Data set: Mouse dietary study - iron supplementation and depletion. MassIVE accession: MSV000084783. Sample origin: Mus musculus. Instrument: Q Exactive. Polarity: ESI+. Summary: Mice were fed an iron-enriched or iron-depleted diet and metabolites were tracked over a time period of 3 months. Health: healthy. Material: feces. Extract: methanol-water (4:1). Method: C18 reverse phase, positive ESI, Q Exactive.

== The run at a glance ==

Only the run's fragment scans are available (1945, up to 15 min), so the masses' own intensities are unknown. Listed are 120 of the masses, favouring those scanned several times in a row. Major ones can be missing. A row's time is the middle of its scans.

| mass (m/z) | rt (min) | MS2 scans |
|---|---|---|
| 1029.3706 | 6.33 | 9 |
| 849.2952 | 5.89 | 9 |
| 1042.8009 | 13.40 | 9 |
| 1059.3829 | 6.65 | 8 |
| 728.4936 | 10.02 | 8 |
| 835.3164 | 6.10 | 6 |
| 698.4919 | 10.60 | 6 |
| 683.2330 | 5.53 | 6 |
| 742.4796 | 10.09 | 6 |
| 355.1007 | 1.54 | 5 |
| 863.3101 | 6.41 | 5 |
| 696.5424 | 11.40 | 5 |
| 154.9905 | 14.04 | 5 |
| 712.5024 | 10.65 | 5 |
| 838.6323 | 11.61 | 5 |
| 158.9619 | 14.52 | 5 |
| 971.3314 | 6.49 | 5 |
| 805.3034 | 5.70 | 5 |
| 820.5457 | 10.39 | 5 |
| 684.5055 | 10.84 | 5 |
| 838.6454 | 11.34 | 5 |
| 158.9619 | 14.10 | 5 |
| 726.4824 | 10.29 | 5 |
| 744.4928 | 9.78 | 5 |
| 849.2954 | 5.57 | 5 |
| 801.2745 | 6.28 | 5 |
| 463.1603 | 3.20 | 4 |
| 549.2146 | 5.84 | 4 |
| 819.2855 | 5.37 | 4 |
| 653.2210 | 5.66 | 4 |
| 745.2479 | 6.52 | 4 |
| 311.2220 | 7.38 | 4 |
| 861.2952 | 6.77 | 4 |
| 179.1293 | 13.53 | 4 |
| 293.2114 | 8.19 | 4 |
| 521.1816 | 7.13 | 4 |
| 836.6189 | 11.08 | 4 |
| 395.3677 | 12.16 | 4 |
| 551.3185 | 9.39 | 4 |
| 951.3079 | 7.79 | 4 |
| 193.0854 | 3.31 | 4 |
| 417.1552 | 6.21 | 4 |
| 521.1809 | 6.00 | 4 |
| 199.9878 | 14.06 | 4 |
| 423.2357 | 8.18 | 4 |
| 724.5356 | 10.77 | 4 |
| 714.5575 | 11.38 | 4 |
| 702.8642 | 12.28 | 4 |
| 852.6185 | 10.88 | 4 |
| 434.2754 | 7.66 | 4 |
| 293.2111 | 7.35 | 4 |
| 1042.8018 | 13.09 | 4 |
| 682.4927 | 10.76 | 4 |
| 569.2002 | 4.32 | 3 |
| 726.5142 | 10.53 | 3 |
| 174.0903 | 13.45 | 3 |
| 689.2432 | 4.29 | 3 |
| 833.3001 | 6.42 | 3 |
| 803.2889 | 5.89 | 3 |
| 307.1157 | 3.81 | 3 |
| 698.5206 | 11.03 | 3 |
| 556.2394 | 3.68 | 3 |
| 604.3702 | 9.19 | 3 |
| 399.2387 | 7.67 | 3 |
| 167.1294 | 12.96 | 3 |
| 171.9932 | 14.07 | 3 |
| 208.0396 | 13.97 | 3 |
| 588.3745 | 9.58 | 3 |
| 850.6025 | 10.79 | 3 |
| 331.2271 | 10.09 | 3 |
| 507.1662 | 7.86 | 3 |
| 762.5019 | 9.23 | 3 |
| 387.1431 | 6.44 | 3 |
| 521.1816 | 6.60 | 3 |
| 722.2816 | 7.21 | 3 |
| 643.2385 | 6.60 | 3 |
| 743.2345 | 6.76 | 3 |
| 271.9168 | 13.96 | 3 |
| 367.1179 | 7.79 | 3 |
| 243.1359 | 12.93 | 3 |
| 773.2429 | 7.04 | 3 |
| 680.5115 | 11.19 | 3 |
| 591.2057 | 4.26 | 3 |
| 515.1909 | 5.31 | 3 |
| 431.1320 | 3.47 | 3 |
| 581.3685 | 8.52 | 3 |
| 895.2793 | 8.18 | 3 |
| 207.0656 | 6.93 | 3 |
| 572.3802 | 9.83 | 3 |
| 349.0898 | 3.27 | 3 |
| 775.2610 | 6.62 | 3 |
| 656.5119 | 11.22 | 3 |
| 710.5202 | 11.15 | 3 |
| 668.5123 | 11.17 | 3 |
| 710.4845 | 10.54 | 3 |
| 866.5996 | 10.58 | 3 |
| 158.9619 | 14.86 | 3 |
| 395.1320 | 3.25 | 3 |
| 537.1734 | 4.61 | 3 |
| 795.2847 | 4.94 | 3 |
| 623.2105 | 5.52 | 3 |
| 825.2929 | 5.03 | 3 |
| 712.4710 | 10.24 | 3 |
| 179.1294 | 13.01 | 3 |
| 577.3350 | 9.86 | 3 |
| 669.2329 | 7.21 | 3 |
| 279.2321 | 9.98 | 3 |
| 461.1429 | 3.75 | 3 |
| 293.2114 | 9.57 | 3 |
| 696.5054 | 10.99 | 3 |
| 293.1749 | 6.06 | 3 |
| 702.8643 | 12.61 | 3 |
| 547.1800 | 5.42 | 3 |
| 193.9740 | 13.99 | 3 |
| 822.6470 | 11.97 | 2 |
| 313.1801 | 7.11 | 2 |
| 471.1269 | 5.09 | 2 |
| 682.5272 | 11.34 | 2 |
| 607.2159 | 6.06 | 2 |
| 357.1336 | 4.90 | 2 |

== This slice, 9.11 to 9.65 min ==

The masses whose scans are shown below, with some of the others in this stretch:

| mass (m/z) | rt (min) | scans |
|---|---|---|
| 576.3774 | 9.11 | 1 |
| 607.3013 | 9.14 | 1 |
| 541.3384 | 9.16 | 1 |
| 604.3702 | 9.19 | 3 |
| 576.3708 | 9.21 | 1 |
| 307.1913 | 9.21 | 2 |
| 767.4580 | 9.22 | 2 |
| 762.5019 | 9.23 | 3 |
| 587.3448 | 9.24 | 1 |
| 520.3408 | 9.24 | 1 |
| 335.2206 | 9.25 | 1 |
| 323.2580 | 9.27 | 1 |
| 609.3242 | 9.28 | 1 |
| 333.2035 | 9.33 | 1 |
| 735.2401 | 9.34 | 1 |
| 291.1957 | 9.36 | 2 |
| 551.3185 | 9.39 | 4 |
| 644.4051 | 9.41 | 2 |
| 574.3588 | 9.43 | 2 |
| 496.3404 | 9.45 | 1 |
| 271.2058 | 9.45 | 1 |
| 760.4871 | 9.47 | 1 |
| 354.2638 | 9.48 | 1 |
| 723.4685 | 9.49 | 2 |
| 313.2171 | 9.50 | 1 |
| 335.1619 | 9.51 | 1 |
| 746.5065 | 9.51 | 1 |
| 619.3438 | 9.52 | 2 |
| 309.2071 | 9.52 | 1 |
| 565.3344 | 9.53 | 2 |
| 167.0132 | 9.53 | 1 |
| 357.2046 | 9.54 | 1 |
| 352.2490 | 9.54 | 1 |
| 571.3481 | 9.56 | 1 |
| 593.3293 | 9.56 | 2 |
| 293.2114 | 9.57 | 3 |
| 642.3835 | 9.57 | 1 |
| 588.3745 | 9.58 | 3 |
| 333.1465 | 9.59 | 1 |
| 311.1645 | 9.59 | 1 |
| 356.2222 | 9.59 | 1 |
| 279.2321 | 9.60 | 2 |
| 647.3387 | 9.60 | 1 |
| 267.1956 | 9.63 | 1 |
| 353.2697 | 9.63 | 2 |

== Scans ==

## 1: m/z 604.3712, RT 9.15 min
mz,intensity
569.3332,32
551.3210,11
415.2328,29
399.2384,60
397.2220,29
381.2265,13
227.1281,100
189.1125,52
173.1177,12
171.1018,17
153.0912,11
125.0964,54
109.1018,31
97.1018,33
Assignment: Best ion formula, uncertain: C30H54NO11+.
Peak formulas, by exact mass: 97.1018 = C7H13+; 109.1018 = C8H13+; 125.0964 = C8H13O+; 153.0912 = C9H13O2+; 171.1018 = C9H15O3+; 173.1177 = C9H17O3+; 189.1125 = C9H17O4+; 227.1281 = C12H19O4+; 399.2384 = C21H35O7+; 415.2328 = C21H35O8+ loss of C9H19NO3; 569.3332 = C30H49O10+ loss of H2O + NH3

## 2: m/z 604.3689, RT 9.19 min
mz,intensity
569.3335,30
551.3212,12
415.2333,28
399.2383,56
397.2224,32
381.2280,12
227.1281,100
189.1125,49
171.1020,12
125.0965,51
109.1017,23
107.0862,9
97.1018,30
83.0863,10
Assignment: Best ion formula, uncertain: C30H54NO11+.
Peak formulas, by exact mass: 83.0863 = C6H11+; 97.1018 = C7H13+; 107.0862 = C8H11+; 109.1017 = C8H13+; 125.0965 = C8H13O+; 171.1020 = C9H15O3+; 189.1125 = C9H17O4+; 227.1281 = C12H19O4+; 381.2280 = C21H33O6+; 397.2224 = C21H33O7+; 399.2383 = C21H35O7+; 415.2333 = C21H35O8+ loss of C9H19NO3; 569.3335 = C30H49O10+ loss of H2O + NH3

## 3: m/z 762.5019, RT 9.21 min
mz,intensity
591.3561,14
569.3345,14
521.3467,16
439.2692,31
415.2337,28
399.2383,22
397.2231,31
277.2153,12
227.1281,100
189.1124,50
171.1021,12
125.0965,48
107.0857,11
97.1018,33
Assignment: C39H72NO13+; most likely C39H68O13 as [M+NH4]+. No structure assigned. (p = 0.75).
Peak formulas, by exact mass: 97.1018 = C7H13+; 107.0857 = C8H11+; 125.0965 = C8H13O+; 171.1021 = C9H15O3+; 189.1124 = C9H17O4+; 227.1281 = C12H19O4+; 397.2231 = C21H33O7+; 399.2383 = C21H35O7+; 415.2337 = C21H35O8+; 439.2692 = C24H39O7+

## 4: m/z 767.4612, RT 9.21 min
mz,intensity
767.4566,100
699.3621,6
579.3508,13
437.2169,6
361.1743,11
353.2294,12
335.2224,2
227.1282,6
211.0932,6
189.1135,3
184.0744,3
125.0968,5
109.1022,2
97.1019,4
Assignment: Elutes with scan 3, and the two masses fit one molecule, C39H68O13, as [M+NH4]+ there and [M+Na]+ here. Without that clue: Fragments with one fitting formula: 125.0968 C8H13O+, 97.1019 C7H13+.

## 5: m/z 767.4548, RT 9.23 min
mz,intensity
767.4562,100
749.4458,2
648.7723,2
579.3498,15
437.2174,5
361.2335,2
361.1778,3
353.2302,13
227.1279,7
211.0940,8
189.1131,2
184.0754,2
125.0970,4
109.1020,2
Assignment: Elutes with scan 3, and the two masses fit one molecule, C39H68O13, as [M+NH4]+ there and [M+Na]+ here. The ion is then C39H68NaO13+.
Peak formulas, by exact mass: 109.1020 = C8H13+; 125.0970 = C8H13O+; 189.1131 = C9H17O4+; 211.0940 = C9H16NaO4+; 227.1279 = C12H19O4+; 353.2302 = C18H34NaO5+; 749.4458 = C39H66NaO12+ loss of H2O; 767.4562 = C39H68NaO13+ precursor

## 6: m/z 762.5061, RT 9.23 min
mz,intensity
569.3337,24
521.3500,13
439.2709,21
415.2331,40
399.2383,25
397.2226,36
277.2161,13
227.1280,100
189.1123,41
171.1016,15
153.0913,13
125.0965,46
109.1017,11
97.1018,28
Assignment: Fragments with one fitting formula: 125.0965 C8H13O+, 109.1017 C8H13+, 97.1018 C7H13+.

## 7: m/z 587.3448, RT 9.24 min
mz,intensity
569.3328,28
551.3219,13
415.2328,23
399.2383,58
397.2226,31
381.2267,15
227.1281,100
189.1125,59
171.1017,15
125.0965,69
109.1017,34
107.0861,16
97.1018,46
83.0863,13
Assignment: Best ion formula, uncertain: C30H51O11+.
Peak formulas, by exact mass: 83.0863 = C6H11+; 97.1018 = C7H13+; 107.0861 = C8H11+; 109.1017 = C8H13+; 125.0965 = C8H13O+; 171.1017 = C9H15O3+; 189.1125 = C9H17O4+; 227.1281 = C12H19O4+; 397.2226 = C21H33O7+ loss of C9H18O4; 399.2383 = C21H35O7+ loss of C9H16O4; 415.2328 = C21H35O8+ loss of C9H16O3; 551.3219 = C30H47O9+ loss of 2 H2O; 569.3328 = C30H49O10+ loss of H2O

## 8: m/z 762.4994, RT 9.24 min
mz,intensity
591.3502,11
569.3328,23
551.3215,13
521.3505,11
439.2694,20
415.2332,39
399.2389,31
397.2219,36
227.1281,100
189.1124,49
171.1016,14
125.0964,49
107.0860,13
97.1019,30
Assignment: C39H72NO13+; most likely C39H68O13 as [M+NH4]+. No structure assigned. (p = 0.75).
Peak formulas, by exact mass: 97.1019 = C7H13+; 107.0860 = C8H11+; 125.0964 = C8H13O+; 171.1016 = C9H15O3+; 189.1124 = C9H17O4+; 227.1281 = C12H19O4+; 399.2389 = C21H35O7+; 415.2332 = C21H35O8+; 439.2694 = C24H39O7+

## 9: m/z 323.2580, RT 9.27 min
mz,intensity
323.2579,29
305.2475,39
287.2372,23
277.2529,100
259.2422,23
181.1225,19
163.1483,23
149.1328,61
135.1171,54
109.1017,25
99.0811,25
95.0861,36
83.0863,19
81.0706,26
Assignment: C20H34O3, seen as [M+H]+. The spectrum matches Imbricatolic Acid, C=C1CCC2C(C)(C(=O)O)CCCC2(C)C1CCC(C)CCO (MSI level 2). Isomers are not excluded.
Peak formulas, by exact mass: 81.0706 = C6H9+; 83.0863 = C6H11+; 95.0861 = C7H11+; 99.0811 = C6H11O+; 109.1017 = C8H13+; 135.1171 = C10H15+ loss of C10H20O3; 149.1328 = C11H17+ loss of C9H18O3; 163.1483 = C12H19+ loss of C8H16O3; 181.1225 = C11H17O2+ loss of C9H18O; 259.2422 = C19H31+ loss of CH2O2 + H2O; 277.2529 = C19H33O+ loss of CH2O2; 287.2372 = C20H31O+ loss of 2 H2O; 323.2579 = C20H35O3+ precursor

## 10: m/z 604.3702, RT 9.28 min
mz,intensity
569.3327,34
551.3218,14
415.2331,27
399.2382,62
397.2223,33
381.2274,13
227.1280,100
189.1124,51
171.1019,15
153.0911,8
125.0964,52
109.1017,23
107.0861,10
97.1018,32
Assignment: Best ion formula, uncertain: C30H54NO11+.
Peak formulas, by exact mass: 97.1018 = C7H13+; 107.0861 = C8H11+; 109.1017 = C8H13+; 125.0964 = C8H13O+; 153.0911 = C9H13O2+; 171.1019 = C9H15O3+; 189.1124 = C9H17O4+; 227.1280 = C12H19O4+; 381.2274 = C21H33O6+; 397.2223 = C21H33O7+; 399.2382 = C21H35O7+; 415.2331 = C21H35O8+ loss of C9H19NO3; 551.3218 = C30H47O9+ loss of 2 H2O + NH3; 569.3327 = C30H49O10+ loss of H2O + NH3

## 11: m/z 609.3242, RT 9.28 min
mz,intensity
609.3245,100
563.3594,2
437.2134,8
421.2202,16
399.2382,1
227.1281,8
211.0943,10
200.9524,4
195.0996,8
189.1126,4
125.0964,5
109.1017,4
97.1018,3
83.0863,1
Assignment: Best ion formula, uncertain: C30H50NaO11+.
Peak formulas, by exact mass: 83.0863 = C6H11+; 97.1018 = C7H13+; 109.1017 = C8H13+; 125.0964 = C8H13O+; 189.1126 = C9H17O4+; 195.0996 = C9H16NaO3+; 211.0943 = C9H16NaO4+; 227.1281 = C12H19O4+; 399.2382 = C21H35O7+; 421.2202 = C21H34NaO7+ loss of C9H16O4; 609.3245 = C30H50NaO11+ precursor

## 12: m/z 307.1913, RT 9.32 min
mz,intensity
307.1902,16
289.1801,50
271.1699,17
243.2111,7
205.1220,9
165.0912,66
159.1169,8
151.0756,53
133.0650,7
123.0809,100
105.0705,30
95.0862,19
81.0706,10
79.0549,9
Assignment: The ion is C18H27O4+. (p = 1.00).
Peak formulas, by exact mass: 79.0549 = C6H7+; 81.0706 = C6H9+; 95.0862 = C7H11+; 105.0705 = C8H9+; 123.0809 = C8H11O+ loss of C10H16O3; 133.0650 = C9H9O+ loss of C9H18O3; 151.0756 = C9H11O2+ loss of C9H16O2; 159.1169 = C12H15+ loss of C6H12O4; 165.0912 = C10H13O2+ loss of C8H14O2; 271.1699 = C18H23O2+ loss of 2 H2O; 289.1801 = C18H25O3+ loss of H2O; 307.1902 = C18H27O4+ precursor

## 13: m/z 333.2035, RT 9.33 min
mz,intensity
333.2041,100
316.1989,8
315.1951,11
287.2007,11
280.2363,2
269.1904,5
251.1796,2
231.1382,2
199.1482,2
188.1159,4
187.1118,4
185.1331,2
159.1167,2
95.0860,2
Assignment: Best ion formula, uncertain: C18H30NaO4+. The call may need more than this one scan.

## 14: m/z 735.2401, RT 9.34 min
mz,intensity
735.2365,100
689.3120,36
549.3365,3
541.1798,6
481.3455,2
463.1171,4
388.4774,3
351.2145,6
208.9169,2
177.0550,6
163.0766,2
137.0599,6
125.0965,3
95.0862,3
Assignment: Fragments with one fitting formula: 125.0965 C8H13O+, 95.0862 C7H11+.

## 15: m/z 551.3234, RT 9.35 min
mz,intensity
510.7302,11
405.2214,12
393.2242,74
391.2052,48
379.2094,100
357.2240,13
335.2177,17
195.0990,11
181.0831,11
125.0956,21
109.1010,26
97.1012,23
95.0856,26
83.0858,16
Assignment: Fragments with one fitting formula: 109.1010 C8H13+, 97.1012 C7H13+, 95.0856 C7H11+, 83.0858 C6H11+.

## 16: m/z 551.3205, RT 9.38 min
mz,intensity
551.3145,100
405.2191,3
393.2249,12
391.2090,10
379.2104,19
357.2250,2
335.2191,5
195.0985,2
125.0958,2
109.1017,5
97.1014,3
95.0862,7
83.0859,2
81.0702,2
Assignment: Fragments with one fitting formula: 109.1017 C8H13+, 97.1014 C7H13+, 95.0862 C7H11+, 83.0859 C6H11+, 81.0702 C6H9+.

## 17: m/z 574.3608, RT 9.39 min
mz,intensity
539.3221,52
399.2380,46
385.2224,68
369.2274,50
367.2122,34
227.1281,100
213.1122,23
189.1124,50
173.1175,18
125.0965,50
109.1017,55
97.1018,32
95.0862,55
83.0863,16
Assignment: Candidate ion formulas, none certain: C29H52NO10+ 0.19. Fragments with one fitting formula: 173.1175 C9H17O3+, 125.0965 C8H13O+, 109.1017 C8H13+, 97.1018 C7H13+, 95.0862 C7H11+, 83.0863 C6H11+.

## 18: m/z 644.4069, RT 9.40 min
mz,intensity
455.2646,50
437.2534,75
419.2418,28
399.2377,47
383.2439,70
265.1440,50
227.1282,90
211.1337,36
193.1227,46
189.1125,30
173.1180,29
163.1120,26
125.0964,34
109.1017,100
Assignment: Fragments with one fitting formula: 173.1180 C9H17O3+, 163.1120 C11H15O+, 125.0964 C8H13O+, 109.1017 C8H13+.

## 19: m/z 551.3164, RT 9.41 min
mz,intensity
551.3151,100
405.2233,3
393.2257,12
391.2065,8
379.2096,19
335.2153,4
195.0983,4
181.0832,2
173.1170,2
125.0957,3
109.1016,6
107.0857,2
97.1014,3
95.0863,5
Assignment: Fragments with one fitting formula: 109.1016 C8H13+, 107.0857 C8H11+, 97.1014 C7H13+, 95.0863 C7H11+.

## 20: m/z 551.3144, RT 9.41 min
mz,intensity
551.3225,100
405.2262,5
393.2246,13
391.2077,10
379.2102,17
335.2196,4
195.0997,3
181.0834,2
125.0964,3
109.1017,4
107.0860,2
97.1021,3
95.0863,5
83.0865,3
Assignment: Fragments with one fitting formula: 125.0964 C8H13O+, 109.1017 C8H13+, 107.0860 C8H11+, 95.0863 C7H11+.

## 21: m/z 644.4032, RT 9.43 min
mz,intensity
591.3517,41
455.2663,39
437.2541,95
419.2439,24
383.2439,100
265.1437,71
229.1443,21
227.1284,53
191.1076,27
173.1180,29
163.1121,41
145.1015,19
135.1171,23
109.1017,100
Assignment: Candidate ion formulas, none certain: C33H58NO11+ 0.09. Fragments with one fitting formula: 173.1180 C9H17O3+, 163.1121 C11H15O+, 145.1015 C11H13+, 135.1171 C10H15+, 109.1017 C8H13+.

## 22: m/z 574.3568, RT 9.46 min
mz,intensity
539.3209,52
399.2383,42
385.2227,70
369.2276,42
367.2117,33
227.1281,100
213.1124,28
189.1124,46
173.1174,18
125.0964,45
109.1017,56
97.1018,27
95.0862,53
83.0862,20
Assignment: Precursor loses H2O + NH3 to 539.3209. Fragments with one fitting formula: 173.1174 C9H17O3+, 125.0964 C8H13O+, 109.1017 C8H13+, 97.1018 C7H13+, 95.0862 C7H11+, 83.0862 C6H11+.

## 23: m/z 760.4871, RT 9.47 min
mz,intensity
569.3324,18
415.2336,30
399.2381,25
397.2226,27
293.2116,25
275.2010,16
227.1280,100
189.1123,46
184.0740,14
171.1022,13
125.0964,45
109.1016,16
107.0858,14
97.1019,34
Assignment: C39H70NO13+; most likely C39H66O13 as [M+NH4]+. No structure assigned. (p = 0.87).
Peak formulas, by exact mass: 97.1019 = C7H13+; 107.0858 = C8H11+; 109.1016 = C8H13+; 125.0964 = C8H13O+; 171.1022 = C9H15O3+; 189.1123 = C9H17O4+; 227.1280 = C12H19O4+; 275.2010 = C18H27O2+; 293.2116 = C18H29O3+; 397.2226 = C21H33O7+; 399.2381 = C21H35O7+; 415.2336 = C21H35O8+; 569.3324 = C30H49O10+ loss of C9H21NO3

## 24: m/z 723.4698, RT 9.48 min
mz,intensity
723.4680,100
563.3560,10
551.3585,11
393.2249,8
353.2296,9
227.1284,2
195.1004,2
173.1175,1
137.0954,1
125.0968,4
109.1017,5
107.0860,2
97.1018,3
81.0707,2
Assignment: Fragments with one fitting formula: 173.1175 C9H17O3+, 125.0968 C8H13O+, 109.1017 C8H13+, 107.0860 C8H11+, 97.1018 C7H13+, 81.0707 C6H9+.

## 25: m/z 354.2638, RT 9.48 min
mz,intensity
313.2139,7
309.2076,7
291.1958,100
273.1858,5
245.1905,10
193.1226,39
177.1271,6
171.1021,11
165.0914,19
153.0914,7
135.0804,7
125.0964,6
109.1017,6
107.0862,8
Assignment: C20H36NO4+; most likely C20H32O4 as [M+NH4]+. No structure assigned. (p = 0.82).
Peak formulas, by exact mass: 107.0862 = C8H11+; 109.1017 = C8H13+; 125.0964 = C8H13O+; 135.0804 = C9H11O+; 153.0914 = C9H13O2+; 165.0914 = C10H13O2+ loss of C10H23NO2; 171.1021 = C9H15O3+ loss of C11H21NO; 177.1271 = C12H17O+ loss of C8H19NO3; 193.1226 = C12H17O2+ loss of C8H19NO2; 245.1905 = C17H25O+; 273.1858 = C18H25O2+; 291.1958 = C18H27O3+; 309.2076 = C18H29O4+ loss of C2H7N

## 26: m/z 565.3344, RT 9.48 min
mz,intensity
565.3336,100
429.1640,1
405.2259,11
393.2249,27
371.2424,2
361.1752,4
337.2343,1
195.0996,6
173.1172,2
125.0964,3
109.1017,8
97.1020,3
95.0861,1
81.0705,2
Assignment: Fragments with one fitting formula: 125.0964 C8H13O+, 109.1017 C8H13+, 97.1020 C7H13+, 95.0861 C7H11+, 81.0705 C6H9+.

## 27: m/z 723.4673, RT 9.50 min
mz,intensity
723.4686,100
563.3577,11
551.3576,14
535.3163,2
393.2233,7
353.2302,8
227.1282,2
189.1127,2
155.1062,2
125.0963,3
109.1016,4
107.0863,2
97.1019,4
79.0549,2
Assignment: Fragments with one fitting formula: 125.0963 C8H13O+, 109.1016 C8H13+, 107.0863 C8H11+, 97.1019 C7H13+, 79.0549 C6H7+.

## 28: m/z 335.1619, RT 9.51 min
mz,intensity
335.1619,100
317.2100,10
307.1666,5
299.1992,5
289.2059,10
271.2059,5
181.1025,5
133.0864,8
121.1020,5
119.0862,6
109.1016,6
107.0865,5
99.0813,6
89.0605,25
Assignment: Precursor loses CO to 307.1666. Fragments with one fitting formula: 133.0864 C6H13O3+, 121.1020 C9H13+, 119.0862 C9H11+, 109.1016 C8H13+, 99.0813 C6H11O+, 89.0605 C4H9O2+. Commonly read as 133.0864 (polyethylene glycol unit), 89.0605 (polyethylene glycol unit), though other structures fit.

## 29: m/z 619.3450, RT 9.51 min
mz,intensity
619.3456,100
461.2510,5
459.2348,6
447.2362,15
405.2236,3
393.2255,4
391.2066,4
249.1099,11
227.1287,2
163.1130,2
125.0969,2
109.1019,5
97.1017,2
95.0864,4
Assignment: Fragments with one fitting formula: 125.0969 C8H13O+, 109.1019 C8H13+, 97.1017 C7H13+, 95.0864 C7H11+.

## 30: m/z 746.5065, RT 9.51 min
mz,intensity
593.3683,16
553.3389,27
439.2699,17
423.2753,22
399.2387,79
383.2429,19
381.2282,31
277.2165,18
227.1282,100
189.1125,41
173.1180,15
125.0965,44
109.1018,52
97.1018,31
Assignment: C39H72NO12+; most likely C39H68O12 as [M+NH4]+. No structure assigned. (p = 0.81).
Peak formulas, by exact mass: 97.1018 = C7H13+; 109.1018 = C8H13+; 125.0965 = C8H13O+; 173.1180 = C9H17O3+; 189.1125 = C9H17O4+; 227.1282 = C12H19O4+; 277.2165 = C18H29O2+; 381.2282 = C21H33O6+; 383.2429 = C21H35O6+; 399.2387 = C21H35O7+; 423.2753 = C24H39O6+; 439.2699 = C24H39O7+

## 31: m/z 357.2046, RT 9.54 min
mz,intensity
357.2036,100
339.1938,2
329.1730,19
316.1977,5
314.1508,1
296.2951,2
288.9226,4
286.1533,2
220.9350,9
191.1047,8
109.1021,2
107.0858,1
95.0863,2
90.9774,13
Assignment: Best ion formula, uncertain: C20H30NaO4+. Another ion of the same compound would help confirm this.

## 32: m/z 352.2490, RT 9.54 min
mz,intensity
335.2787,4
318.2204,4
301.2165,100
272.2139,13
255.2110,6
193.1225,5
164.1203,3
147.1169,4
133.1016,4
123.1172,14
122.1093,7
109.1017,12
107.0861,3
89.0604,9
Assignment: Best ion formula, uncertain: C20H34NO4+.

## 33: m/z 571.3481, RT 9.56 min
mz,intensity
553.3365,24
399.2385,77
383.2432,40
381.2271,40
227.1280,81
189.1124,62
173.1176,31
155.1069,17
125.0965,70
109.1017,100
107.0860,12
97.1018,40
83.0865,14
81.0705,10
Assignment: Best ion formula, uncertain: C30H51O10+.
Peak formulas, by exact mass: 81.0705 = C6H9+; 83.0865 = C6H11+; 97.1018 = C7H13+; 107.0860 = C8H11+; 109.1017 = C8H13+; 125.0965 = C8H13O+; 155.1069 = C9H15O2+; 173.1176 = C9H17O3+; 189.1124 = C9H17O4+; 227.1280 = C12H19O4+; 383.2432 = C21H35O6+ loss of C9H16O4; 399.2385 = C21H35O7+ loss of C9H16O3

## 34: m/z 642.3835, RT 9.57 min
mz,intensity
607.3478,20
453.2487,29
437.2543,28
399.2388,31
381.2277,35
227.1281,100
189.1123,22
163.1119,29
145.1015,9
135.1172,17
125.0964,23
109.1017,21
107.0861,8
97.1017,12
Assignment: C33H56NO11+; most likely C33H52O11 as [M+NH4]+. No structure assigned. (p = 0.96).
Peak formulas, by exact mass: 97.1017 = C7H13+; 107.0861 = C8H11+; 109.1017 = C8H13+; 125.0964 = C8H13O+; 135.1172 = C10H15+; 145.1015 = C11H13+; 163.1119 = C11H15O+; 189.1123 = C9H17O4+; 227.1281 = C12H19O4+; 381.2277 = C21H33O6+; 399.2388 = C21H35O7+; 437.2543 = C24H37O7+; 453.2487 = C24H37O8+ loss of C9H19NO3; 607.3478 = C33H51O10+ loss of H2O + NH3

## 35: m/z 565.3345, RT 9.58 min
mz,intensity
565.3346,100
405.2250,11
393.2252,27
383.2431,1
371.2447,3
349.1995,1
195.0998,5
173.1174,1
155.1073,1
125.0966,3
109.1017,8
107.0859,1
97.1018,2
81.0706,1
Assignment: Fragments with one fitting formula: 173.1174 C9H17O3+, 125.0966 C8H13O+, 109.1017 C8H13+, 97.1018 C7H13+.

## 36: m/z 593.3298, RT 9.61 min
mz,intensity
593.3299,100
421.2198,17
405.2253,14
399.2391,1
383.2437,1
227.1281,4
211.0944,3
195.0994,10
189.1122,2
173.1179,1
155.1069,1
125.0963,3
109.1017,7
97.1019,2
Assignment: Best ion formula, uncertain: C30H50NaO10+.
Peak formulas, by exact mass: 97.1019 = C7H13+; 109.1017 = C8H13+; 125.0963 = C8H13O+; 155.1069 = C9H15O2+; 173.1179 = C9H17O3+; 189.1122 = C9H17O4+; 195.0994 = C9H16NaO3+; 211.0944 = C9H16NaO4+; 227.1281 = C12H19O4+; 383.2437 = C21H35O6+; 399.2391 = C21H35O7+ loss of C9H15NaO3; 405.2253 = C21H34NaO6+ loss of C9H16O4; 421.2198 = C21H34NaO7+ loss of C9H16O3; 593.3299 = C30H50NaO10+ precursor

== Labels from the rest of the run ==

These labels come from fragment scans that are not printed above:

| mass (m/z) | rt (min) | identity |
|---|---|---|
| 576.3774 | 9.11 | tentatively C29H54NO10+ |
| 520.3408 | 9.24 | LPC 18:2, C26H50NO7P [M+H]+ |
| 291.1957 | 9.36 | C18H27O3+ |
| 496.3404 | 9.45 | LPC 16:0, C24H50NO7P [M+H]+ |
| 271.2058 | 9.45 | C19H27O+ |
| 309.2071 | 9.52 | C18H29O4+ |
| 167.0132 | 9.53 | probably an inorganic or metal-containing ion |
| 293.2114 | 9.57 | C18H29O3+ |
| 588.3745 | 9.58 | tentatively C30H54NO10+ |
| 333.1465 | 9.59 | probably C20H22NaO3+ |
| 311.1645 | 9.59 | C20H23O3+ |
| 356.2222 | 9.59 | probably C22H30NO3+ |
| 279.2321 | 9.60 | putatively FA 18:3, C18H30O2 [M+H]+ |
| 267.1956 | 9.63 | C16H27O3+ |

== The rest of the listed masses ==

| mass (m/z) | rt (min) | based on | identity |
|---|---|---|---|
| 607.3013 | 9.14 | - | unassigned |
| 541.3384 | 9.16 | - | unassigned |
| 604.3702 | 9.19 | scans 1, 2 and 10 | tentatively C30H54NO11+ |
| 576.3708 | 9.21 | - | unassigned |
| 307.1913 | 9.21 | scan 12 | C18H27O4+ |
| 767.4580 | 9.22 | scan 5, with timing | probably [M+Na]+ of the molecule that gives 762.5019 (C39H68O13) |
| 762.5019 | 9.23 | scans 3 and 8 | probably C39H68O13 [M+NH4]+ |
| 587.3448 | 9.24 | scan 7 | tentatively C30H51O11+ |
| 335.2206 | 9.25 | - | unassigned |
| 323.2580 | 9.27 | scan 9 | putatively Imbricatolic Acid, C20H34O3 [M+H]+ |
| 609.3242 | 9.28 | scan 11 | tentatively C30H50NaO11+ |
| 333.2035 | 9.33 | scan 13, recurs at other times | tentatively C18H30NaO4+ (perhaps background, or a peak's tail) |
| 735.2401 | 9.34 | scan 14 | unassigned |
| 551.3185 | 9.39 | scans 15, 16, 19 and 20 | unassigned |
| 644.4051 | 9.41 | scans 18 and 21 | unassigned |
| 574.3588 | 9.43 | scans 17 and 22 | unassigned |
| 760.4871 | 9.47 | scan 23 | probably C39H66O13 [M+NH4]+ |
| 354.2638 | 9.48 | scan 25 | probably C20H32O4 [M+NH4]+ |
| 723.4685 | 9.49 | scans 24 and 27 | unassigned |
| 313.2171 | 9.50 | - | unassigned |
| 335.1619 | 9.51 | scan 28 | unassigned |
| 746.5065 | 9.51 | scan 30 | probably C39H68O12 [M+NH4]+ |
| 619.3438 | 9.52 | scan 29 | unassigned |
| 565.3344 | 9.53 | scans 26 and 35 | unassigned |
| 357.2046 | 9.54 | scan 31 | tentatively C20H30NaO4+ |
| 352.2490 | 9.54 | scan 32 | tentatively C20H34NO4+ |
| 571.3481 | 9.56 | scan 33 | tentatively C30H51O10+ |
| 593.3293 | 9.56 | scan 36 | tentatively C30H50NaO10+ |
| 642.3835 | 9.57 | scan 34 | probably C33H52O11 [M+NH4]+ |
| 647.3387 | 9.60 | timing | probably [M+Na]+ of the molecule that gives 642.3835 (C33H52O11) |
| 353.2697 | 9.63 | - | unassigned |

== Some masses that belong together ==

- At 9.23 min, 2 masses probably come from one molecule, C39H68O13: 762.5019 [M+NH4]+ and 767.4580 [M+Na]+.
- At 9.57 min, 2 masses probably come from one molecule, C33H52O11: 642.3835 [M+NH4]+ and 647.3387 [M+Na]+.